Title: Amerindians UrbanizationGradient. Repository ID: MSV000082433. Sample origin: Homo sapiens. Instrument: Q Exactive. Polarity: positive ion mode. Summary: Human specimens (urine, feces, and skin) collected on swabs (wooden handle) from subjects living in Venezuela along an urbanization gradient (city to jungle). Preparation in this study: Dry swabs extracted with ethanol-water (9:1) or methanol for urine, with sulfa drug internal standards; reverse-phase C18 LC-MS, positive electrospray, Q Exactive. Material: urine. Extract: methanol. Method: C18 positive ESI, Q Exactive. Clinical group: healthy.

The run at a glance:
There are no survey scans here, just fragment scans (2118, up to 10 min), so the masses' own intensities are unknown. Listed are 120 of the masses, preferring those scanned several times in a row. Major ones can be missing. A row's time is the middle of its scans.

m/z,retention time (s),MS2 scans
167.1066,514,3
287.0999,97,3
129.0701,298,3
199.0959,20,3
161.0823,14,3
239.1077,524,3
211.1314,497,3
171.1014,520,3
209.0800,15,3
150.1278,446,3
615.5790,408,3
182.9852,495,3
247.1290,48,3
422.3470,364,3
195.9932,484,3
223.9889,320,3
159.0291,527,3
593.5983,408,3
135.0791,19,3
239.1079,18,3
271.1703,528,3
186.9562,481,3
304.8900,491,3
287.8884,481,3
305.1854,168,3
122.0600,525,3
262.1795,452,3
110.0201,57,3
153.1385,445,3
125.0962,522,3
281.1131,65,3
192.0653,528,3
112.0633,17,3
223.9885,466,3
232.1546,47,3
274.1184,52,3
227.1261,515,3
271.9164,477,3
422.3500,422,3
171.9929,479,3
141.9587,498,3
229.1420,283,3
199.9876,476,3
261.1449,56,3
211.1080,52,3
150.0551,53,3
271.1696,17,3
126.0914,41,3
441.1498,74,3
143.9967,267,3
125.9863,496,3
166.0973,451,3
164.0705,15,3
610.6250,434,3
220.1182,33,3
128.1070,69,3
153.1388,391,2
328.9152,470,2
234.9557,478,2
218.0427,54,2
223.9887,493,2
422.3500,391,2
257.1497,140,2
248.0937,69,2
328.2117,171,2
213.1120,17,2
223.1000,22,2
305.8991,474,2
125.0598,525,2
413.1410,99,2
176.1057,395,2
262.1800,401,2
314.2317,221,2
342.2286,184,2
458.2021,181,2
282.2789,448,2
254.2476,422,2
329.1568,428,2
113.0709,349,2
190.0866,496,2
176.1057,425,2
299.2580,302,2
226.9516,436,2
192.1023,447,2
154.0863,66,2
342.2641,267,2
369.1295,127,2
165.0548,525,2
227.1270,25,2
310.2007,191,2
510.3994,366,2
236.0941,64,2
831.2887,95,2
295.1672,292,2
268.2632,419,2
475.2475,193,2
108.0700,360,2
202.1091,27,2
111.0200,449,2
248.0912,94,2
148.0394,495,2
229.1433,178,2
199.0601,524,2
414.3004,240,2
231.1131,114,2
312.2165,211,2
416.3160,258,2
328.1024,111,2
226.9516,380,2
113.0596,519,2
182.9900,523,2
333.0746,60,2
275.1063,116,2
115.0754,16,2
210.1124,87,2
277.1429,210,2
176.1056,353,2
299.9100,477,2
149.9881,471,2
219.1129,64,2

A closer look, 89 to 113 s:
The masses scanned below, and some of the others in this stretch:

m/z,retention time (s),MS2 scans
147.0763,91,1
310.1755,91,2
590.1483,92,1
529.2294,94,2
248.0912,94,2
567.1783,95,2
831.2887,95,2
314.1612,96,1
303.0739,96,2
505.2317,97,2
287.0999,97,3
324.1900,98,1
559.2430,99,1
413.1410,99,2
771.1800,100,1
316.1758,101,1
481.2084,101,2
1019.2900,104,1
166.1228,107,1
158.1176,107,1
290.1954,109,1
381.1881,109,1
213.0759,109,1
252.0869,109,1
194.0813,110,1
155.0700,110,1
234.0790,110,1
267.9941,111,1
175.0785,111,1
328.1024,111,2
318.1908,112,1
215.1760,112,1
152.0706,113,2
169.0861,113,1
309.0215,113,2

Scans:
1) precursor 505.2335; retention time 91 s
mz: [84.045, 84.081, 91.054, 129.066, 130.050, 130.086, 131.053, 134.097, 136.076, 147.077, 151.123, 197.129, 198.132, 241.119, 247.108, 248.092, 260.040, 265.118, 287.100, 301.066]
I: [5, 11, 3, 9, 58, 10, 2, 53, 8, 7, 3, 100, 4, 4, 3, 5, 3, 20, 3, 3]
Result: By mass alone: 147.077 C5H11N2O3+, 136.076 C8H10NO+, 134.097 C9H12N+, 130.086 C6H12NO2+, 130.050 C5H8NO3+, 129.066 C5H9N2O2+, 84.081 C5H10N+, 84.045 C4H6NO+.

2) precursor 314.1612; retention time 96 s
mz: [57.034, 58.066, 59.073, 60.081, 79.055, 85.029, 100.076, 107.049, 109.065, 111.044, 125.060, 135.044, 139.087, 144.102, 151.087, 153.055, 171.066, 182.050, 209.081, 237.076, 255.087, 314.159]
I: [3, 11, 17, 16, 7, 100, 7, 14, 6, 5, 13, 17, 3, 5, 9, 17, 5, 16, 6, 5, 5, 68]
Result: Tentatively the lipid CAR 8:3;O2 (C15H23NO6, [M+H]+). Confidence 0.62.
Peaks:
58.066 C3H8N+
60.081 C3H10N+
79.055 C6H7+
85.029 C4H5O2+
100.076 C5H10NO+
107.049 C7H7O+
109.065 C7H9O+
111.044 C6H7O2+
125.060 C7H9O2+
135.044 C8H7O2+
144.102 C7H14NO2+
153.055 C8H9O3+
171.066 C8H11O4+
209.081 C11H13O4+
237.076 C12H13O5+
255.087 C12H15O6+
314.159 C15H24NO6+ (precursor)

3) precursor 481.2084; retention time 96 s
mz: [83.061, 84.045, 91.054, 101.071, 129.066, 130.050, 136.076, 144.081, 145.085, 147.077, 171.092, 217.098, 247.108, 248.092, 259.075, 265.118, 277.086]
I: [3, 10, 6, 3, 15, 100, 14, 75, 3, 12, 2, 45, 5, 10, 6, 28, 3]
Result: Tentative formulas, best first: C25H29N4O6+, score 0.14. By mass alone: 147.077 C5H11N2O3+, 144.081 C10H10N+, 136.076 C8H10NO+, 130.050 C5H8NO3+, 129.066 C5H9N2O2+, 91.054 C7H7+, 84.045 C4H6NO+.

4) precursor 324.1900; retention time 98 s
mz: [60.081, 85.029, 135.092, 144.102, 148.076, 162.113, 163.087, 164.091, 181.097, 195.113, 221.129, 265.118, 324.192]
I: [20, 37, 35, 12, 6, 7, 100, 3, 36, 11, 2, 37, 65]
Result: Tentative composition C16H26N3O4+. Confidence 0.51.
Peaks:
60.081 C3H10N+
85.029 C4H5O2+
135.092 C8H11N2+
144.102 C7H14NO2+
148.076 C9H10NO+
162.113 C7H16NO3+
163.087 C9H11N2O+
181.097 C9H13N2O2+
195.113 C10H15N2O2+
265.118 C13H17N2O4+
324.192 C16H26N3O4+ (precursor)

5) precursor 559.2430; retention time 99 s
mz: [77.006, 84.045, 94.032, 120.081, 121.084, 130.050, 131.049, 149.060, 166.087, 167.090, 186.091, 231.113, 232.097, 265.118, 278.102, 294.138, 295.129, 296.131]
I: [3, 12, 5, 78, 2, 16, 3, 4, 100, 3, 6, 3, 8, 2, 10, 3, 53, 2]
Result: By mass alone: 130.050 C5H8NO3+, 120.081 C8H10N+, 84.045 C4H6NO+.

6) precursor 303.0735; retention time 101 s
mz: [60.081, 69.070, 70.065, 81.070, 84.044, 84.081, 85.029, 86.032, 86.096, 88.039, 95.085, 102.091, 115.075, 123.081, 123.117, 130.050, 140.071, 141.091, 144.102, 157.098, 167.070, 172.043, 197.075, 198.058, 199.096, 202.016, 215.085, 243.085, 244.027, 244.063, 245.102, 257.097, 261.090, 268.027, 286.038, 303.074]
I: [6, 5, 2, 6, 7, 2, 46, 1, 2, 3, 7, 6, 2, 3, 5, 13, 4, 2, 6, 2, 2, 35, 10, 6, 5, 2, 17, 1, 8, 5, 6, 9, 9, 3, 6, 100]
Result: Likely Phenylacetylglutamine, NC(=O)CCC(NC(=O)Cc1ccccc1)C(=O)O (C13H16N2O4, [M+K]+). This ion alone may not settle the call. Confidence 0.82.
Peaks:
60.081 C3H10N+
69.070 C5H9+
70.065 C4H8N+
81.070 C6H9+
84.044 C4H6NO+
84.081 C5H10N+
85.029 C4H5O2+
86.096 C5H12N+
88.039 C3H6NO2+
95.085 C7H11+
102.091 C5H12NO+
115.075 C6H11O2+
123.081 C8H11O+
123.117 C9H15+
130.050 C5H8NO3+
140.071 C7H10NO2+
141.091 C8H13O2+
144.102 C7H14NO2+
157.098 C7H13N2O2+
199.096 C10H15O4+
303.074 C13H16KN2O4+ (precursor)

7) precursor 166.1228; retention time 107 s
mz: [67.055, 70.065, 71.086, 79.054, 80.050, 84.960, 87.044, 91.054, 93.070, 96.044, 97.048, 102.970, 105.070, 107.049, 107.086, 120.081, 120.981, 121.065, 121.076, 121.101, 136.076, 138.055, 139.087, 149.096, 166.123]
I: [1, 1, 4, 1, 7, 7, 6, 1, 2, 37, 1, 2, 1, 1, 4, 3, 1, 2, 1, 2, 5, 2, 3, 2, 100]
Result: Tentative composition C10H16NO+. Confidence 0.70.
Peaks:
71.086 C5H11+
80.050 C5H6N+
93.070 C7H9+
96.044 C5H6NO+
107.086 C8H11+
120.081 C8H10N+
121.065 C8H9O+
121.101 C9H13+
136.076 C8H10NO+
149.096 C10H13O+
166.123 C10H16NO+ (precursor)

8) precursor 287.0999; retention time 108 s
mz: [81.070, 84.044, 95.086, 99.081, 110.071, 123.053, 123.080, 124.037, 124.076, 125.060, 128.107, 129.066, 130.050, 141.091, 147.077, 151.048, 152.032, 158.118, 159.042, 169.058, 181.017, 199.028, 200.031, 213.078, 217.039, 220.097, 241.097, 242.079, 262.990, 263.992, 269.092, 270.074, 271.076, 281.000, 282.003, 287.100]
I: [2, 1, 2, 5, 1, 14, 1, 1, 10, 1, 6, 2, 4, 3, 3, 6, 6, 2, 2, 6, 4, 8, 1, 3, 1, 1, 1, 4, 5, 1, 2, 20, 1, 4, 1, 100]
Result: Comes out with scan 6, and the two masses fit one molecule, C13H16N2O4, as [M+K]+ there and [M+Na]+ here. [M+Na]+ of C13H16N2O4; best candidate, uncertain: Phenylacetylglutamine, NC(=O)CCC(NC(=O)Cc1ccccc1)C(=O)O. Confidence 0.50.
Peaks:
81.070 C6H9+
84.044 C4H6NO+
95.086 C7H11+
99.081 C6H11O+
123.053 C4H8N2NaO+
123.080 C8H11O+
124.037 C4H7NNaO2+
124.076 C7H10NO+
125.060 C7H9O2+
128.107 C7H14NO+
129.066 C5H9N2O2+
130.050 C5H8NO3+
141.091 C8H13O2+
147.077 C5H11N2O3+
151.048 C5H8N2NaO2+
152.032 C5H7NNaO3+
159.042 C8H8NaO2+
169.058 C5H10N2NaO3+
213.078 C13H11NO2+•
220.097 C12H14NO3+
242.079 C12H13NNaO3+
270.074 C13H13NNaO4+
287.100 C13H16N2NaO4+ (precursor)
Candidates for C13H16N2O4 [M+Na]+, with the chance of each:
50% Phenylacetylglutamine, NC(=O)CCC(NC(=O)Cc1ccccc1)C(=O)O
50% not listed

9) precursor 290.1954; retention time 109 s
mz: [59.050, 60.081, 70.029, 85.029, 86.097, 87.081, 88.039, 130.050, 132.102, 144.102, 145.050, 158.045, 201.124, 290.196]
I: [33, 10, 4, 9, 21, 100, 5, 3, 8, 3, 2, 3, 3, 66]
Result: Tentatively the lipid CAR 7:0;O (C14H27NO5, [M+H]+). A better scan would help confirm this. Confidence 0.55.
Peaks:
59.050 C3H7O+
60.081 C3H10N+
70.029 C3H4NO+
85.029 C4H5O2+
86.097 C5H12N+
87.081 C5H11O+
88.039 C3H6NO2+
132.102 C6H14NO2+
290.196 C14H28NO5+ (precursor)

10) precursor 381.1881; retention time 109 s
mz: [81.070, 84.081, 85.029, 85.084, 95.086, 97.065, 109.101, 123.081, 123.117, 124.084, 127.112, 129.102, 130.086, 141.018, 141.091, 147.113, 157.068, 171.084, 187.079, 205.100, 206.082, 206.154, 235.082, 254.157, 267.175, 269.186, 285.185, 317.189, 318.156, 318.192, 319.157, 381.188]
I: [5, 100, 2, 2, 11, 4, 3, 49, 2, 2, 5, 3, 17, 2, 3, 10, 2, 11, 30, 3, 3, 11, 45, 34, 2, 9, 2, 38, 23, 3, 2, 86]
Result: Tentative formulas, best first: C16H33N2O4S2+, score 0.18. By mass alone: 147.113 C6H15N2O2+, 130.086 C6H12NO2+, 123.081 C8H11O+, 95.086 C7H11+, 84.081 C5H10N+.

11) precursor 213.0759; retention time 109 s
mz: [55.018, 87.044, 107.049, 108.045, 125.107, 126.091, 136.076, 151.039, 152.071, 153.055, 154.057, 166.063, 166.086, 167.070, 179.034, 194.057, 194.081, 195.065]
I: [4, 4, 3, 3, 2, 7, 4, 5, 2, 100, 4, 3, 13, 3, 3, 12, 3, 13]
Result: Ion C10H13O5+, likely [M+H]+ of C10H12O5; structure open. Confidence 0.97. Class: Phenylpropanoic acids.
Peaks:
151.039 C8H7O3+
153.055 C8H9O3+
194.057 C10H10O4+•
195.065 C10H11O4+

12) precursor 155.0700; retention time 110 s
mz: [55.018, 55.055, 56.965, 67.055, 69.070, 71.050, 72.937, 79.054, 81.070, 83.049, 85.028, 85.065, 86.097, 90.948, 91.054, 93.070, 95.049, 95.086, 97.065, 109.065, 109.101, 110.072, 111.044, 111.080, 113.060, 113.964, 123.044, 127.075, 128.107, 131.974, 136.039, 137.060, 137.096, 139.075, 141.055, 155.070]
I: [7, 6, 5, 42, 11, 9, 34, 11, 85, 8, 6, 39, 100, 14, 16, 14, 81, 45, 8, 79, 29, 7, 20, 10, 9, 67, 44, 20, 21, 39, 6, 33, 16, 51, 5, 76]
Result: Precursor loses CH4O to 123.044, CH2O2 to 109.065, C2H4O2 to 95.049, C2H2O3 to 81.070. By mass alone: 127.075 C7H11O2+, 123.044 C7H7O2+, 111.044 C6H7O2+, 109.065 C7H9O+, 97.065 C6H9O+, 95.086 C7H11+, 95.049 C6H7O+, 93.070 C7H9+, 91.054 C7H7+, 85.065 C5H9O+, 85.028 C4H5O2+, 83.049 C5H7O+, 81.070 C6H9+, 79.054 C6H7+, 71.050 C4H7O+, 69.070 C5H9+, 67.055 C5H7+, 55.055 C4H7+, 55.018 C3H3O+.

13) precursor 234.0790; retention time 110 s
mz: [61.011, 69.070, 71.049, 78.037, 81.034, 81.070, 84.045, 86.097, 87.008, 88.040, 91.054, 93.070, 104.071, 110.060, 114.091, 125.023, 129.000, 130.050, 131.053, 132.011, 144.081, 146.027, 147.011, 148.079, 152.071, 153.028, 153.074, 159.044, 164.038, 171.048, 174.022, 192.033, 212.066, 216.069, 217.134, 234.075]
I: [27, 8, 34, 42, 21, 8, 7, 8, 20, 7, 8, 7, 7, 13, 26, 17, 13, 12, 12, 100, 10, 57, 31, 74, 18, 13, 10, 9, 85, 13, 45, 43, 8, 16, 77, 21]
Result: Ion C9H16NO4S+, likely [M+H]+ of C9H15NO4S; structure open. Confidence 0.88.
Peaks:
61.011 C2H5S+
69.070 C5H9+
71.049 C4H7O+
78.037 C2H8NS+
81.034 C5H5O+
81.070 C6H9+
84.045 C4H6NO+
86.097 C5H12N+
87.008 C3H3O3+
88.040 C3H6NO2+
91.054 C7H7+
93.070 C7H9+
104.071 C4H10NO2+
110.060 C6H8NO+
114.091 C6H12NO+
125.023 C6H5O3+
129.000 C5H5O2S+
130.050 C5H8NO3+
131.053 C6H11OS+
132.011 C4H6NO2S+
146.027 C5H8NO2S+
147.011 C5H7O3S+
148.079 C6H14NOS+
152.071 C8H10NO2+
164.038 C5H10NO3S+
171.048 C8H11O2S+
174.022 C6H8NO3S+
192.033 C6H10NO4S+
216.069 C9H14NO3S+
Candidates for C9H15NO4S [M+H]+, with the chance of each:
26% CC(C)C(=O)NCCSC(=O)CC(=O)O
3% CCCC(=O)NCCSC(=O)CC(=O)O (in silico)
71% not listed

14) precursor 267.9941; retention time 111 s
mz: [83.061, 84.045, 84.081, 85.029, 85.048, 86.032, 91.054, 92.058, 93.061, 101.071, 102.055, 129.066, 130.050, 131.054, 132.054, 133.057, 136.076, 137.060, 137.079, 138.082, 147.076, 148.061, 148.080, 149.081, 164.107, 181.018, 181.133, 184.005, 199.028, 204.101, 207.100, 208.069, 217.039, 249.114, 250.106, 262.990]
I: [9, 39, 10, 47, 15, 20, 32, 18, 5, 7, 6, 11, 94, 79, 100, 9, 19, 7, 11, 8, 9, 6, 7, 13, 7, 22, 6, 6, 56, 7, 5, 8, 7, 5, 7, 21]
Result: Reads as metal adduct ion. A better scan would help confirm this. Confidence 0.64.

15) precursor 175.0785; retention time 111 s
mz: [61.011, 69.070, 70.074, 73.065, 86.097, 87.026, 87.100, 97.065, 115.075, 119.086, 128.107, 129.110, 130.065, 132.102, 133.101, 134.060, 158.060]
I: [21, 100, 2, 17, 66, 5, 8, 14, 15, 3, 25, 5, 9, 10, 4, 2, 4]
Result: By mass alone: 115.075 C6H11O2+, 97.065 C6H9O+, 73.065 C4H9O+, 69.070 C5H9+.

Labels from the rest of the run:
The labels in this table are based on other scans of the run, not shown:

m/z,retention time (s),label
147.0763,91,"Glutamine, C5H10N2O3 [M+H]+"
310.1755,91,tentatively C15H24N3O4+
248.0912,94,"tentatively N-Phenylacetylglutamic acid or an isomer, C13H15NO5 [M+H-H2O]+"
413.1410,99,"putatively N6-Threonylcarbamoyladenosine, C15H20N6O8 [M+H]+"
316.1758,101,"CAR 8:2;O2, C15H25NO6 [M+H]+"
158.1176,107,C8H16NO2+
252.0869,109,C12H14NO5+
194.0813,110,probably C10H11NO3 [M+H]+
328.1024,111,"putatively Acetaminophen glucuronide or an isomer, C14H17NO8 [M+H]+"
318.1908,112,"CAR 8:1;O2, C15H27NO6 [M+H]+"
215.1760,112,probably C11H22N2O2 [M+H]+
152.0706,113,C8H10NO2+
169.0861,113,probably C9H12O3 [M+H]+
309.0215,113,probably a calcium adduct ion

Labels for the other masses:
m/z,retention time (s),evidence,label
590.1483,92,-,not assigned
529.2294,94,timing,probably [2M+H]+ of the molecule that gives 303.0739 (likely Phenylacetylglutamine)
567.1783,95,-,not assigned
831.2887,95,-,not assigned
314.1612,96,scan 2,"tentatively CAR 8:3;O2, C15H23NO6 [M+H]+"
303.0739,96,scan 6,"likely Phenylacetylglutamine, C13H16N2O4 [M+K]+"
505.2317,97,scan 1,not assigned
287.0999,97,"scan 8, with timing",probably [M+Na]+ of the molecule that gives 303.0739 (likely Phenylacetylglutamine)
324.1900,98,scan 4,tentatively C16H26N3O4+
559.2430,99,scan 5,not assigned
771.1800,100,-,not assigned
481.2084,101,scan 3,not assigned
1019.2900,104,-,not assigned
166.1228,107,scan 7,tentatively C10H16NO+
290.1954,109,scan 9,"tentatively CAR 7:0;O, C14H27NO5 [M+H]+"
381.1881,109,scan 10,not assigned
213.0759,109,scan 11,probably C10H12O5 [M+H]+
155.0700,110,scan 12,not assigned
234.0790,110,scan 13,probably C9H15NO4S [M+H]+
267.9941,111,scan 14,probably a metal adduct ion
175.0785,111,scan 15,not assigned

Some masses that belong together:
- At 96 s, 3 masses probably come from one molecule, likely Phenylacetylglutamine (C13H16N2O4): 303.0739 [M+K]+, 287.0999 [M+Na]+ and 529.2294 [2M+H]+.